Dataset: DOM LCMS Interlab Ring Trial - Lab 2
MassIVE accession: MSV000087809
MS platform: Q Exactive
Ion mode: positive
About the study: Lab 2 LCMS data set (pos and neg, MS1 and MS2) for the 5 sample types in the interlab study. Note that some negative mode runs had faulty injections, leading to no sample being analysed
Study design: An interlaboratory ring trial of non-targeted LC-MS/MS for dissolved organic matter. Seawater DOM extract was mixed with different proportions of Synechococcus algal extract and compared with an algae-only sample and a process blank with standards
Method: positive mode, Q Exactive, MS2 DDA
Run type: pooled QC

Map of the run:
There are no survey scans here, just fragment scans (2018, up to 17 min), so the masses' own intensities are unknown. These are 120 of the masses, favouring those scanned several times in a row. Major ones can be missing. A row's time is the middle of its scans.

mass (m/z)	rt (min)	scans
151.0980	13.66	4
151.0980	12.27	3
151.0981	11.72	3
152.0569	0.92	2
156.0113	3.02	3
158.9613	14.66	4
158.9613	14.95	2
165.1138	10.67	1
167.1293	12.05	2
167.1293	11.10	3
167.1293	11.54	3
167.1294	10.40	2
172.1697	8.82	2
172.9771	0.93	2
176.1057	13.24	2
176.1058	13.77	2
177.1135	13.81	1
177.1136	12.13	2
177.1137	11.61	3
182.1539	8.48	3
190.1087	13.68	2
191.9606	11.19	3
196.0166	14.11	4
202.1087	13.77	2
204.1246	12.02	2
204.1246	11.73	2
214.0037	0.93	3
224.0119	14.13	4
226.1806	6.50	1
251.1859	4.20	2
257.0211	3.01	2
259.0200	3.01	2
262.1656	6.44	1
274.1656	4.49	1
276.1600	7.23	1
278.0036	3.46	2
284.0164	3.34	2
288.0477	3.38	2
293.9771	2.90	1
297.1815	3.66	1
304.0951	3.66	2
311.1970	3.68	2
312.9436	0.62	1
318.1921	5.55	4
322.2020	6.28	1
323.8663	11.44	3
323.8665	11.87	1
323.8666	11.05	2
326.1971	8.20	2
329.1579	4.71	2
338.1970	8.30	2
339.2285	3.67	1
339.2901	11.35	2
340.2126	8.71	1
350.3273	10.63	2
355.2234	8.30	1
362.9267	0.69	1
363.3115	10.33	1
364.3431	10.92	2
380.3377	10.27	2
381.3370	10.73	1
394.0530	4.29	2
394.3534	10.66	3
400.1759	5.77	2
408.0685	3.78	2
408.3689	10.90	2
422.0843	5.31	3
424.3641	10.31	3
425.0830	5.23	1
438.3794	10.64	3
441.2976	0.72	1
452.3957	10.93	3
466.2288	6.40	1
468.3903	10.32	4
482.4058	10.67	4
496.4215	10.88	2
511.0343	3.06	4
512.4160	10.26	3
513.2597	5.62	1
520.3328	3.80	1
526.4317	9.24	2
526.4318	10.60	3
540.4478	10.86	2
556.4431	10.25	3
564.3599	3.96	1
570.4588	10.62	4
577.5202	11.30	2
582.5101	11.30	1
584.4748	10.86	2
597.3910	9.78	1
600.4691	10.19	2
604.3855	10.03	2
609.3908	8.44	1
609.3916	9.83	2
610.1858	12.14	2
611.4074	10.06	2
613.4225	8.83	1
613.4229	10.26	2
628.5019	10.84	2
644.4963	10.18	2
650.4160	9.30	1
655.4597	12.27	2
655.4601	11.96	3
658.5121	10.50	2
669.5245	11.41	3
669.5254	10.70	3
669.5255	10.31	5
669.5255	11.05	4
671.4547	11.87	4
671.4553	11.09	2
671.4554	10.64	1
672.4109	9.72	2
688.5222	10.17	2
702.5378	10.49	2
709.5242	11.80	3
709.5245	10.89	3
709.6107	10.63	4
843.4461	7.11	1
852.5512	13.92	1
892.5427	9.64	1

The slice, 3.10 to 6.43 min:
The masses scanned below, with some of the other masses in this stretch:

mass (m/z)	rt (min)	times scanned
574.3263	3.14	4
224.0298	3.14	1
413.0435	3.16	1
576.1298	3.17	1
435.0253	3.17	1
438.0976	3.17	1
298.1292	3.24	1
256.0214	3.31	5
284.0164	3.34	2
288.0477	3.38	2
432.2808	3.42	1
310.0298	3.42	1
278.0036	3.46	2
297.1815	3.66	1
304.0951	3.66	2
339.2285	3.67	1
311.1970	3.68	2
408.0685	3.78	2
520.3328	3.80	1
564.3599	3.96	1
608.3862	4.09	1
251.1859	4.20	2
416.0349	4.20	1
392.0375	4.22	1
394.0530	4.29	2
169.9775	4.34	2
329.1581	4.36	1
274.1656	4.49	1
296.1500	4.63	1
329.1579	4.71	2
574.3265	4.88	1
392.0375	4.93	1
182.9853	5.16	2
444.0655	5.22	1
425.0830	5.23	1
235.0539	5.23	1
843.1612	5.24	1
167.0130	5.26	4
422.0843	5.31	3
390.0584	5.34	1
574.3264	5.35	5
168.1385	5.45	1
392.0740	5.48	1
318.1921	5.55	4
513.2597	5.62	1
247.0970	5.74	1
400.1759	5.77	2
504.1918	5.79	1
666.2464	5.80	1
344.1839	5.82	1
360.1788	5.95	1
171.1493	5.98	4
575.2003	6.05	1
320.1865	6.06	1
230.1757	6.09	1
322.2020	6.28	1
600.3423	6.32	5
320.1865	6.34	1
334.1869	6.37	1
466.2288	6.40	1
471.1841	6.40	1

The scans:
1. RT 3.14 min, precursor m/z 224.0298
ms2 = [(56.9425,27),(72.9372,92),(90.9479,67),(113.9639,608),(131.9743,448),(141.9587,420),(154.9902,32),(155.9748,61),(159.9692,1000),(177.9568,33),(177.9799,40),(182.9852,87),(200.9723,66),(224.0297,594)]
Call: Likely inorganic or metal-containing ion.

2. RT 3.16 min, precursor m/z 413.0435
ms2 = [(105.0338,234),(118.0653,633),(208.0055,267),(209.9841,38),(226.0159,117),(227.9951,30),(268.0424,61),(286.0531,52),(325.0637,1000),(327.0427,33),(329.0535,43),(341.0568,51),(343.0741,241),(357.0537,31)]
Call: Likely iron adduct ion: FeC18H17N2O6+.

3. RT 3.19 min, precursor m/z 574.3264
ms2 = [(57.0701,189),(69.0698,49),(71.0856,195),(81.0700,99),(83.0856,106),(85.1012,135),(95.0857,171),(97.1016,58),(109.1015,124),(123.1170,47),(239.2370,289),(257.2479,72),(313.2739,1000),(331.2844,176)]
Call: A weak lead: SQMG 16:0, C25H48O11S, [M+NH4]+.
Fragment ions:
  m/z 57.0701 C4H9+
  m/z 69.0698 C5H9+
  m/z 71.0856 C5H11+
  m/z 81.0700 C6H9+
  m/z 83.0856 C6H11+
  m/z 85.1012 C6H13+
  m/z 95.0857 C7H11+
  m/z 97.1016 C7H13+
  m/z 109.1015 C8H13+
  m/z 123.1170 C9H15+
  m/z 239.2370 C16H31O+
  m/z 257.2479 C16H33O2+
  m/z 313.2739 C19H37O3+
  m/z 331.2844 C19H39O4+

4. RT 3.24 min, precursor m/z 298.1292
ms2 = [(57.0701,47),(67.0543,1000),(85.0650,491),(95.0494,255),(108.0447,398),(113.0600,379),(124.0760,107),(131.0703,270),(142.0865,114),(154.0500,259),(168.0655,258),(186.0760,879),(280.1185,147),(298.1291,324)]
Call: C14H20NO6+; most likely C14H19NO6 as [M+H]+. No structure assigned.
Fragment ions:
  m/z 57.0701 C4H9+
  m/z 67.0543 C5H7+
  m/z 85.0650 C5H9O+
  m/z 95.0494 C6H7O+
  m/z 108.0447 C6H6NO+
  m/z 113.0600 C6H9O2+
  m/z 124.0760 C7H10NO+
  m/z 131.0703 C6H11O3+
  m/z 142.0865 C7H12NO2+
  m/z 154.0500 C7H8NO3+
  m/z 168.0655 C8H10NO3+
  m/z 186.0760 C8H12NO4+
  m/z 280.1185 C14H18NO5+ loss of H2O
  m/z 298.1291 C14H20NO6+ (precursor)

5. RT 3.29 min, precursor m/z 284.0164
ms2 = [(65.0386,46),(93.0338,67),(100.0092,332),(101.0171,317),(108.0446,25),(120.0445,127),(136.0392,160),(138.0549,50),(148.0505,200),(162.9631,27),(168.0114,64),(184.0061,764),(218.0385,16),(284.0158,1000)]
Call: Likely N-[4-(1,3-thiazol-2-ylsulfamoyl)phenyl]formamide, O=CNc1ccc(S(=O)(=O)Nc2nccs2)cc1 (C10H9N3O3S2, [M+H]+). Likely class: Benzene and substituted derivatives.
Chance of each structure for C10H9N3O3S2 [M+H]+:
  N-[4-(1,3-thiazol-2-ylsulfamoyl)phenyl]formamide, O=CNc1ccc(S(=O)(=O)Nc2nccs2)cc1 0.74
  other 0.26
Fragment ions:
  m/z 65.0386 C5H5+
  m/z 93.0338 C6H5O+
  m/z 101.0171 C3H5N2S+
  m/z 120.0445 C7H6NO+ (piece *c1ccc(NC=O)cc1)
  m/z 136.0392 C7H6NO2+
  m/z 138.0549 C7H8NO2+
  m/z 148.0505 C7H6N3O+
  m/z 168.0114 C7H6NO2S+
  m/z 184.0061 C7H6NO3S+ (piece *S(=O)(=O)c1ccc(NC=O)cc1)
  m/z 284.0158 C10H10N3O3S2+ (precursor)

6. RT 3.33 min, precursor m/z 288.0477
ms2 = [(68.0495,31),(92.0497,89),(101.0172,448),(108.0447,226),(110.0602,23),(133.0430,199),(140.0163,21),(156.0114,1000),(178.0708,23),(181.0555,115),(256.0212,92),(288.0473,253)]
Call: C10H14N3O3S2+; most likely C10H13N3O3S2 as [M+H]+. No structure assigned. Likely class: Benzene and substituted derivatives.
Fragment ions:
  m/z 92.0497 C6H6N+
  m/z 101.0172 C3H5N2S+
  m/z 108.0447 C6H6NO+
  m/z 133.0430 C4H9N2OS+
  m/z 156.0114 C6H6NO2S+
  m/z 181.0555 C9H11NOS+•
  m/z 256.0212 C9H10N3O2S2+ loss of CH4O
  m/z 288.0473 C10H14N3O3S2+ (precursor)

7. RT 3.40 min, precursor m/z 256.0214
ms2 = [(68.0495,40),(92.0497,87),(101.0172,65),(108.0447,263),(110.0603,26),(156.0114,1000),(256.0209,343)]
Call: [M+H]+ of C9H9N3O2S2: Sulfathiazole, Nc1ccc(S(=O)(=O)Nc2nccs2)cc1. Likely class: Benzene and substituted derivatives.
Chance of each structure for C9H9N3O2S2 [M+H]+:
  Sulfathiazole, Nc1ccc(S(=O)(=O)Nc2nccs2)cc1 0.97
  other 0.03
Fragment ions:
  m/z 92.0497 C6H6N+ (piece *c1ccc(N)cc1)
  m/z 101.0172 C3H5N2S+
  m/z 108.0447 C6H6NO+
  m/z 156.0114 C6H6NO2S+ (piece *S(=O)(=O)c1ccc(N)cc1)
  m/z 256.0209 C9H10N3O2S2+ (precursor)

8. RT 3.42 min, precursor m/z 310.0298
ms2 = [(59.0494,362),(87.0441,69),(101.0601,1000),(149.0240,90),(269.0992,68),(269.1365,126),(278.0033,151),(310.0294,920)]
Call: Comes out with scan 6, and together they fit one molecule, C10H13N3O3S2, as [M+H]+ there and [M+Na]+ here. That would make the ion C10H13N3NaO3S2+.
Fragment ions:
  m/z 59.0494 C3H7O+
  m/z 87.0441 C4H7O2+
  m/z 101.0601 C5H9O2+
  m/z 149.0240 C8H5O3+
  m/z 278.0033 C9H9N3NaO2S2+ loss of CH4O
  m/z 310.0294 C10H13N3NaO3S2+ (precursor)

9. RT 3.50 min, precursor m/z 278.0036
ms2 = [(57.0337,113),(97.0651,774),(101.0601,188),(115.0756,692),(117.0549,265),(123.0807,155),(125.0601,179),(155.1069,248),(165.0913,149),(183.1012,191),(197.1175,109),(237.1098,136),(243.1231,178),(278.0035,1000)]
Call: Composition C9H9N3NaO2S2+; not identified further. This ion alone may not settle the call.

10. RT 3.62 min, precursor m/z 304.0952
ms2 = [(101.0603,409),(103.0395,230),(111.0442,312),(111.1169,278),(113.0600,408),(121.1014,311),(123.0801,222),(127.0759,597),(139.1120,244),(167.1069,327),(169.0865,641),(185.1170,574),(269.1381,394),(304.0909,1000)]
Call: By mass alone: 169.0865 C9H13O3+, 139.1120 C9H15O+, 127.0759 C7H11O2+, 121.1014 C9H13+, 113.0600 C6H9O2+, 111.1169 C8H15+, 111.0442 C6H7O2+, 103.0395 C4H7O3+, 101.0603 C5H9O2+. Ranked ion formulas (unconfirmed): C12H19NO6P+, score 0.47.

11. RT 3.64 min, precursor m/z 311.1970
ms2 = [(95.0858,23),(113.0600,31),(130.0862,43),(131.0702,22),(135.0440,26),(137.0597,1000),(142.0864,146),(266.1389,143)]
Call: C16H27N2O4+; most likely C16H23NO4 as [M+NH4]+. No structure assigned.
Fragment ions:
  m/z 130.0862 C6H12NO2+
  m/z 137.0597 C8H9O2+
  m/z 142.0864 C7H12NO2+
  m/z 266.1389 C14H20NO4+ loss of C2H7N

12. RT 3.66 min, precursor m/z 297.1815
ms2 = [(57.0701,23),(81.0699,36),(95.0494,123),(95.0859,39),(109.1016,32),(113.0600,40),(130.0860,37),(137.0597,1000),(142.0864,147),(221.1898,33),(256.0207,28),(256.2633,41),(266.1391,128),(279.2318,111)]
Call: C15H25N2O4+; most likely C15H24N2O4 as [M+H]+. No structure assigned.
Fragment ions:
  m/z 95.0494 C6H7O+
  m/z 137.0597 C8H9O2+
  m/z 142.0864 C7H12NO2+
  m/z 266.1391 C14H20NO4+ loss of CH5N

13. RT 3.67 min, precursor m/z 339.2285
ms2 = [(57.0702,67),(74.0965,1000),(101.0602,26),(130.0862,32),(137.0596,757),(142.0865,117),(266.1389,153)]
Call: C18H31N2O4+; most likely C18H30N2O4 as [M+H]+. No structure assigned.
Fragment ions:
  m/z 57.0702 C4H9+
  m/z 74.0965 C4H12N+
  m/z 137.0596 C8H9O2+
  m/z 142.0865 C7H12NO2+
  m/z 266.1389 C14H20NO4+ loss of C4H11N

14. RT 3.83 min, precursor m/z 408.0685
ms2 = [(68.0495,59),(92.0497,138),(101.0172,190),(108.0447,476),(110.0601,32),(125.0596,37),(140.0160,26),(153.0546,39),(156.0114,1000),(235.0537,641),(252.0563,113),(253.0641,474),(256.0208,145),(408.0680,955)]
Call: Best ion formula, uncertain: C17H18N3O5S2+. Likely class: Benzene and substituted derivatives.
Fragment ions:
  m/z 68.0495 C4H6N+
  m/z 92.0497 C6H6N+
  m/z 101.0172 C3H5N2S+
  m/z 108.0447 C6H6NO+
  m/z 156.0114 C6H6NO2S+
  m/z 235.0537 C11H11N2O2S+
  m/z 252.0563 C11H12N2O3S+•
  m/z 253.0641 C11H13N2O3S+
  m/z 256.0208 C9H10N3O2S2+
  m/z 408.0680 C17H18N3O5S2+ (precursor)

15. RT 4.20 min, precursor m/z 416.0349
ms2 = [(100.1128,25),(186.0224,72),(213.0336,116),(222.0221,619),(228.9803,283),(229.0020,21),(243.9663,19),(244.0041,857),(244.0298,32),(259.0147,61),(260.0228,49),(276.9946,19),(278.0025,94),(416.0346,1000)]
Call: No confident match or formula.

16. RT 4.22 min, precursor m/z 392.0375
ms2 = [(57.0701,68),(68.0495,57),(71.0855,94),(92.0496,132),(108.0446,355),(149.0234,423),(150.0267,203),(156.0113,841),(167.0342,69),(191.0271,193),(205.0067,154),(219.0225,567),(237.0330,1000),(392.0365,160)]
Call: Ranked ion formulas (unconfirmed): C16H14N3O5S2+, score 0.74. The first would be C16H13N3O5S2 as [M+H]+. Assuming C16H14N3O5S2+: fragment formulas: 237.0330 C10H9N2O3S+, 219.0225 C10H7N2O2S+, 205.0067 C9H5N2O2S+, 191.0271 C9H7N2OS+, 167.0342 C8H7O4+, 156.0113 C6H6NO2S+, 149.0234 C8H5O3+, 108.0446 C6H6NO+, 92.0496 C6H6N+, 68.0495 C4H6N+.

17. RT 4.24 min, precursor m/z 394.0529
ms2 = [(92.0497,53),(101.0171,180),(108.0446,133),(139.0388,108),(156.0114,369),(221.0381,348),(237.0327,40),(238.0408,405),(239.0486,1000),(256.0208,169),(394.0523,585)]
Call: Ranked ion formulas (unconfirmed): C16H16N3O5S2+, score 0.90. The first would be C16H15N3O5S2 as [M+H]+. Assuming C16H16N3O5S2+: peaks explained: 256.0208 C9H10N3O2S2+, 239.0486 C10H11N2O3S+, 221.0381 C10H9N2O2S+, 156.0114 C6H6NO2S+, 139.0388 C7H7O3+, 108.0446 C6H6NO+, 101.0171 C3H5N2S+, 92.0497 C6H6N+.

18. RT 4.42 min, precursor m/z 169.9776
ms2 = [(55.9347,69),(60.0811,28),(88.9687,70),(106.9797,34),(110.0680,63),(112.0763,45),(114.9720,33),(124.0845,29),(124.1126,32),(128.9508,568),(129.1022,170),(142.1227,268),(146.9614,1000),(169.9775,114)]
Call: Likely inorganic or metal-containing ion.

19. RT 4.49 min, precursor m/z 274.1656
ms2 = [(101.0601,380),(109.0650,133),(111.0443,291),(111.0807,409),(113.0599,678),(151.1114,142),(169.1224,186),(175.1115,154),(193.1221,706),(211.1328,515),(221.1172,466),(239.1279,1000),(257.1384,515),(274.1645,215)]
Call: Composition C13H24NO5+; not identified further.
Fragment ions:
  m/z 101.0601 C5H9O2+
  m/z 109.0650 C7H9O+
  m/z 111.0443 C6H7O2+
  m/z 111.0807 C7H11O+
  m/z 113.0599 C6H9O2+
  m/z 151.1114 C10H15O+
  m/z 169.1224 C10H17O2+
  m/z 175.1115 C12H15O+
  m/z 193.1221 C12H17O2+
  m/z 211.1328 C12H19O3+ loss of CH5NO2
  m/z 221.1172 C13H17O3+ loss of 2 H2O + NH3
  m/z 239.1279 C13H19O4+ loss of H2O + NH3
  m/z 257.1384 C13H21O5+ loss of NH3
  m/z 274.1645 C13H24NO5+ (precursor)

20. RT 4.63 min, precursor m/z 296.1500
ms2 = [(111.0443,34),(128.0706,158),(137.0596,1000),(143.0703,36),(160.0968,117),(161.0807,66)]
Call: Composition C15H22NO5+; not identified further. Likely class: Phenols.
Fragment ions:
  m/z 128.0706 C6H10NO2+
  m/z 137.0596 C8H9O2+
  m/z 160.0968 C7H14NO3+
  m/z 161.0807 C7H13O4+

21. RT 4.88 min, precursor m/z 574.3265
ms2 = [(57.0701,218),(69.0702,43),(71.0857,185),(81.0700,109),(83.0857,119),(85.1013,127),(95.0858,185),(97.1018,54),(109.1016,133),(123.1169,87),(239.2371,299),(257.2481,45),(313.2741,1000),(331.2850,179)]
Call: A weak lead: SQMG 16:0, C25H48O11S, [M+NH4]+.
Fragment ions:
  m/z 57.0701 C4H9+
  m/z 69.0702 C5H9+
  m/z 71.0857 C5H11+
  m/z 81.0700 C6H9+
  m/z 83.0857 C6H11+
  m/z 85.1013 C6H13+
  m/z 95.0858 C7H11+
  m/z 97.1018 C7H13+
  m/z 109.1016 C8H13+
  m/z 123.1169 C9H15+
  m/z 239.2371 C16H31O+
  m/z 257.2481 C16H33O2+
  m/z 313.2741 C19H37O3+
  m/z 331.2850 C19H39O4+

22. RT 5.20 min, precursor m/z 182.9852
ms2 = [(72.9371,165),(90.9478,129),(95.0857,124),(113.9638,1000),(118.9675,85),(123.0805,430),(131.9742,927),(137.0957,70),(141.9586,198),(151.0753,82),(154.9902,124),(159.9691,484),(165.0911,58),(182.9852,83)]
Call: Likely inorganic or metal-containing ion.

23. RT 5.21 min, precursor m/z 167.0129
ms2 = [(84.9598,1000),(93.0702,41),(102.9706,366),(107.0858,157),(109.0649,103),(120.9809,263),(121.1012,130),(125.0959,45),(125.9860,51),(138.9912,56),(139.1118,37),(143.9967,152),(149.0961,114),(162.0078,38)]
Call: Likely calcium adduct ion: CaC5H7N2O2+.

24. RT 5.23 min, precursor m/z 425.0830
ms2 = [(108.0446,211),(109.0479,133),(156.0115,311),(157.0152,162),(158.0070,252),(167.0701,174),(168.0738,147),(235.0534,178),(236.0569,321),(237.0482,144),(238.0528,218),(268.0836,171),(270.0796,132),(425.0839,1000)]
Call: By mass alone: 108.0446 C6H6NO+.

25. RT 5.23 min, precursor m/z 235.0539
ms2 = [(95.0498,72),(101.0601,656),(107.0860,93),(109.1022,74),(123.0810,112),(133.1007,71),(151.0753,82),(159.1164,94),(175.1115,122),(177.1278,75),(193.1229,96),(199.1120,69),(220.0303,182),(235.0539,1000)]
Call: Ranked ion formulas (unconfirmed): C11H11N2O2S+, score 0.86. The first would be C11H10N2O2S as [M+H]+. Assuming C11H11N2O2S+: assigned product ions: 107.0860 C8H11+, 95.0498 C6H7O+.

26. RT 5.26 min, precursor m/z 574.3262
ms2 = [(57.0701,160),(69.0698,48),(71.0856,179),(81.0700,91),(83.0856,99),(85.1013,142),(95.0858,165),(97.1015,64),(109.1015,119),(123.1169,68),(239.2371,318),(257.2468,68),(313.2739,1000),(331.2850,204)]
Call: A weak lead: SQMG 16:0, C25H48O11S, [M+NH4]+.
Fragment ions:
  m/z 57.0701 C4H9+
  m/z 69.0698 C5H9+
  m/z 71.0856 C5H11+
  m/z 81.0700 C6H9+
  m/z 83.0856 C6H11+
  m/z 85.1013 C6H13+
  m/z 95.0858 C7H11+
  m/z 97.1015 C7H13+
  m/z 109.1015 C8H13+
  m/z 123.1169 C9H15+
  m/z 239.2371 C16H31O+
  m/z 313.2739 C19H37O3+
  m/z 331.2850 C19H39O4+

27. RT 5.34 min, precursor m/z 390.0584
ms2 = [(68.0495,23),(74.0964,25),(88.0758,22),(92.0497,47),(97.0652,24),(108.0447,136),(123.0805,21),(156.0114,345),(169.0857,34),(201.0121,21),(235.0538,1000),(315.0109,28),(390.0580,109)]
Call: C17H16N3O4S2+; most likely C17H15N3O4S2 as [M+H]+. No structure assigned. Likely class: Benzene and substituted derivatives.
Fragment ions:
  m/z 92.0497 C6H6N+
  m/z 108.0447 C6H6NO+
  m/z 156.0114 C6H6NO2S+
  m/z 235.0538 C11H11N2O2S+
  m/z 390.0580 C17H16N3O4S2+ (precursor)

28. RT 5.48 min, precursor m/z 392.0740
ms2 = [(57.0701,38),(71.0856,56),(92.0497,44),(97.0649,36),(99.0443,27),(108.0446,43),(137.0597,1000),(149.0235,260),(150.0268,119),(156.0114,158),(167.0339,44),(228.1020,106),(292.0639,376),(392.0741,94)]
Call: Tentatively COc1cccc(CNc2ccc(S(=O)(=O)Nc3nccs3)cc2)c1O or a related isomer (C17H17N3O4S2, [M+H]+). Likely class: Benzene and substituted derivatives.
Chance of each structure for C17H17N3O4S2 [M+H]+:
  COc1cccc(CNc2ccc(S(=O)(=O)Nc3nccs3)cc2)c1O 0.26
  COc1cc(CNc2ccc(S(=O)(=O)Nc3nccs3)cc2)ccc1O (in silico) 0.07
  other 0.67
Fragment ions:
  m/z 71.0856 C5H11+
  m/z 92.0497 C6H6N+
  m/z 108.0446 C6H6NO+
  m/z 137.0597 C8H9O2+
  m/z 149.0235 C8H5O3+
  m/z 156.0114 C6H6NO2S+
  m/z 167.0339 C8H7O4+
  m/z 228.1020 C14H14NO2+
  m/z 292.0639 C14H14NO4S+
  m/z 392.0741 C17H18N3O4S2+ (precursor)

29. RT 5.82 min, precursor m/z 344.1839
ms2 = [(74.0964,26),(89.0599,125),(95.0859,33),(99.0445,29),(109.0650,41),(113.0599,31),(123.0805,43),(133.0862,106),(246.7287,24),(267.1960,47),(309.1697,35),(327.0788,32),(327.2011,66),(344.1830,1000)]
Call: By mass alone: 133.0862 C6H13O3+, 123.0805 C8H11O+, 113.0599 C6H9O2+, 109.0650 C7H9O+, 99.0445 C5H7O2+, 95.0859 C7H11+, 89.0599 C4H9O2+, 74.0964 C4H12N+. Often a marker: 133.0862 (polyethylene glycol unit), 89.0599 (polyethylene glycol unit); isomers are possible.

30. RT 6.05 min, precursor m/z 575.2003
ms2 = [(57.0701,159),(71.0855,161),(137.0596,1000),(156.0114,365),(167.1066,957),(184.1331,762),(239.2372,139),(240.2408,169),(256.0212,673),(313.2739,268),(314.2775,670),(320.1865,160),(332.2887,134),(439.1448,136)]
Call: By mass alone: 71.0855 C5H11+, 57.0701 C4H9+.

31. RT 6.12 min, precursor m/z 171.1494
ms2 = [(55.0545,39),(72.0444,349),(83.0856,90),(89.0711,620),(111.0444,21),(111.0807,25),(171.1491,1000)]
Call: Tentatively 3-Cyclohexyl-1,1-dimethylurea, CN(C)C(=O)NC1CCCCC1 or a related isomer (C9H18N2O, [M+H]+).
Chance of each structure for C9H18N2O [M+H]+:
  3-Cyclohexyl-1,1-dimethylurea, CN(C)C(=O)NC1CCCCC1 0.33
  other 0.67
Fragment ions:
  m/z 55.0545 C4H7+
  m/z 72.0444 C3H6NO+ loss of C6H13N
  m/z 83.0856 C6H11+ loss of C3H8N2O
  m/z 89.0711 C3H9N2O+ loss of C6H10
  m/z 111.0807 C7H11O+ loss of C2H8N2
  m/z 171.1491 C9H19N2O+ (precursor)

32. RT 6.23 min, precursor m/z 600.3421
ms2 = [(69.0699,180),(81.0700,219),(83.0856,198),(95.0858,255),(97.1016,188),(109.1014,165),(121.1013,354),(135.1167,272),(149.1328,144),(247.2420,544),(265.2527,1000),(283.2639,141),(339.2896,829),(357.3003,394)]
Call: A weak lead: SQMG 18:1, C27H50O11S, [M+NH4]+.
Fragment ions:
  m/z 69.0699 C5H9+
  m/z 81.0700 C6H9+
  m/z 83.0856 C6H11+
  m/z 95.0858 C7H11+
  m/z 97.1016 C7H13+
  m/z 109.1014 C8H13+
  m/z 121.1013 C9H13+
  m/z 135.1167 C10H15+
  m/z 149.1328 C11H17+
  m/z 247.2420 C18H31+
  m/z 265.2527 C18H33O+
  m/z 283.2639 C18H35O2+
  m/z 339.2896 C21H39O3+
  m/z 357.3003 C21H41O4+

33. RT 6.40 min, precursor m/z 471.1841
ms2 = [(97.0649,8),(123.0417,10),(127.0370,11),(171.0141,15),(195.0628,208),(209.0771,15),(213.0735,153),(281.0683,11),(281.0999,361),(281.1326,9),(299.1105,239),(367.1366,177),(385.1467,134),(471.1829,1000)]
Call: Likely CC(O)CC(=O)OC(C)CC(=O)OC(C)CC(=O)OC(C)CC(=O)OC(C)CC(=O)O (C20H32O11, [M+Na]+). Likely class: Carboxylic acids and derivatives.
Chance of each structure for C20H32O11 [M+Na]+:
  CC(O)CC(=O)OC(C)CC(=O)OC(C)CC(=O)OC(C)CC(=O)OC(C)CC(=O)O 0.78
  other 0.22
Fragment ions:
  m/z 195.0628 C8H12NaO4+
  m/z 213.0735 C8H14NaO5+
  m/z 281.0999 C12H18NaO6+
  m/z 299.1105 C12H20NaO7+
  m/z 367.1366 C16H24NaO8+
  m/z 385.1467 C16H26NaO9+ loss of C4H6O2
  m/z 471.1829 C20H32NaO11+ (precursor)

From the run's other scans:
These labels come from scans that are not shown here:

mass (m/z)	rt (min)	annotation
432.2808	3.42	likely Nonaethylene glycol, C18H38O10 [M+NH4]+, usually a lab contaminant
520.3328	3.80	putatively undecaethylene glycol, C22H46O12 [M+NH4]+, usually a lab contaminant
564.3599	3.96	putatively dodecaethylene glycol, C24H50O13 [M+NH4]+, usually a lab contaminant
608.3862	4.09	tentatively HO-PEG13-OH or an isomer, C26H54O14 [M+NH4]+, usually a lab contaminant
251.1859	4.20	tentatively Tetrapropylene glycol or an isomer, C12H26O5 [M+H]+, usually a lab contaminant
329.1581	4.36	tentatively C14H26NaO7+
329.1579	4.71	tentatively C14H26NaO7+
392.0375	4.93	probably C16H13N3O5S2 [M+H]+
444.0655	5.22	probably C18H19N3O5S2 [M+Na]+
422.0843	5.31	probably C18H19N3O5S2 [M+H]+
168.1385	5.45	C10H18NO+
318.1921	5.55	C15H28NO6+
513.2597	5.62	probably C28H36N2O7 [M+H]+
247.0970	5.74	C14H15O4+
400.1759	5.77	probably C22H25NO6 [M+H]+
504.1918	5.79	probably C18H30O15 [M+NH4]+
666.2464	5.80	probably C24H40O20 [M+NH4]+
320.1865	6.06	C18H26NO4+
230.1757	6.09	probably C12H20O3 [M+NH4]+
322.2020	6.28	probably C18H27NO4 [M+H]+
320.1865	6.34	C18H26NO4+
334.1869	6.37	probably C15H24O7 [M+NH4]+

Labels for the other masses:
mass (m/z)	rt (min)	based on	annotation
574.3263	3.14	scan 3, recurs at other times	tentatively SQMG 16:0, C25H48O11S [M+NH4]+ (perhaps background, or a peak's tail)
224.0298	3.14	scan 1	probably an inorganic or metal-containing ion
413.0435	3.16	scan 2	probably an iron adduct ion
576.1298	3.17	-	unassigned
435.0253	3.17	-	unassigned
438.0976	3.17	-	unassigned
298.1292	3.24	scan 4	probably C14H19NO6 [M+H]+
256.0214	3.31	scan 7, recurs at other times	Sulfathiazole, C9H9N3O2S2 [M+H]+, often an added standard (perhaps background, or a peak's tail)
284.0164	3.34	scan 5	likely N-[4-(1,3-thiazol-2-ylsulfamoyl)phenyl]formamide, C10H9N3O3S2 [M+H]+
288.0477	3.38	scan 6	probably C10H13N3O3S2 [M+H]+
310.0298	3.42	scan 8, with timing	probably [M+Na]+ of the molecule that gives 288.0477 (C10H13N3O3S2)
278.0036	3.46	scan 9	probably C9H9N3NaO2S2+
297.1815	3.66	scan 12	probably C15H24N2O4 [M+H]+
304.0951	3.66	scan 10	unassigned
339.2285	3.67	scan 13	probably C18H30N2O4 [M+H]+
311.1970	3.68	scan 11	probably C16H23NO4 [M+NH4]+
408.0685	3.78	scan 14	tentatively C17H18N3O5S2+
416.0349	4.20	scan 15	unassigned
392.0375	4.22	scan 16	unassigned
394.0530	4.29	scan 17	unassigned
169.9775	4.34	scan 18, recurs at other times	probably an inorganic or metal-containing ion (perhaps background, or a peak's tail)
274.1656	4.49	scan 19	C13H24NO5+
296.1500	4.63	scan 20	C15H22NO5+
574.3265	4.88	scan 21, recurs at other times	tentatively SQMG 16:0, C25H48O11S [M+NH4]+ (perhaps background, or a peak's tail)
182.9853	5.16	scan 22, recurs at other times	probably an inorganic or metal-containing ion (perhaps background, or a peak's tail)
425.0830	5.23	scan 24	unassigned
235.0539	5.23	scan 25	unassigned
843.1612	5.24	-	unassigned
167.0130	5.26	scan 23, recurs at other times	probably a calcium adduct ion (perhaps background, or a peak's tail)
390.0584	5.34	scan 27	probably C17H15N3O4S2 [M+H]+
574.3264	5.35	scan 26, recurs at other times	tentatively SQMG 16:0, C25H48O11S [M+NH4]+ (perhaps background, or a peak's tail)
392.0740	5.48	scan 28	tentatively COc1cccc(CNc2ccc(S(=O)(=O)Nc3nccs3)cc2)c1O or an isomer, C17H17N3O4S2 [M+H]+
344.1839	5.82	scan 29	unassigned
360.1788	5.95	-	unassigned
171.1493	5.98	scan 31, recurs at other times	tentatively 3-Cyclohexyl-1,1-dimethylurea or an isomer, C9H18N2O [M+H]+ (perhaps background, or a peak's tail)
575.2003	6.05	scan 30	unassigned
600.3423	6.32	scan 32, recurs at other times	tentatively SQMG 18:1, C27H50O11S [M+NH4]+ (perhaps background, or a peak's tail)
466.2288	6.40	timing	probably [M+NH4]+ of the molecule that gives 471.1841 (C20H32O11)
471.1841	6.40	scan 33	likely CC(O)CC(=O)OC(C)CC(=O)OC(C)CC(=O)OC(C)CC(=O)OC(C)CC(=O)O, C20H32O11 [M+Na]+

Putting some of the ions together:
- At 3.38 min, 2 masses probably come from one molecule, C10H13N3O3S2: 288.0477 [M+H]+ and 310.0298 [M+Na]+.
- At 6.40 min, 2 masses probably come from one molecule, likely CC(O)CC(=O)OC(C)CC(=O)OC(C)CC(=O)OC(C)CC(=O)OC(C)CC(=O)O (C20H32O11): 471.1841 [M+Na]+ and 466.2288 [M+NH4]+.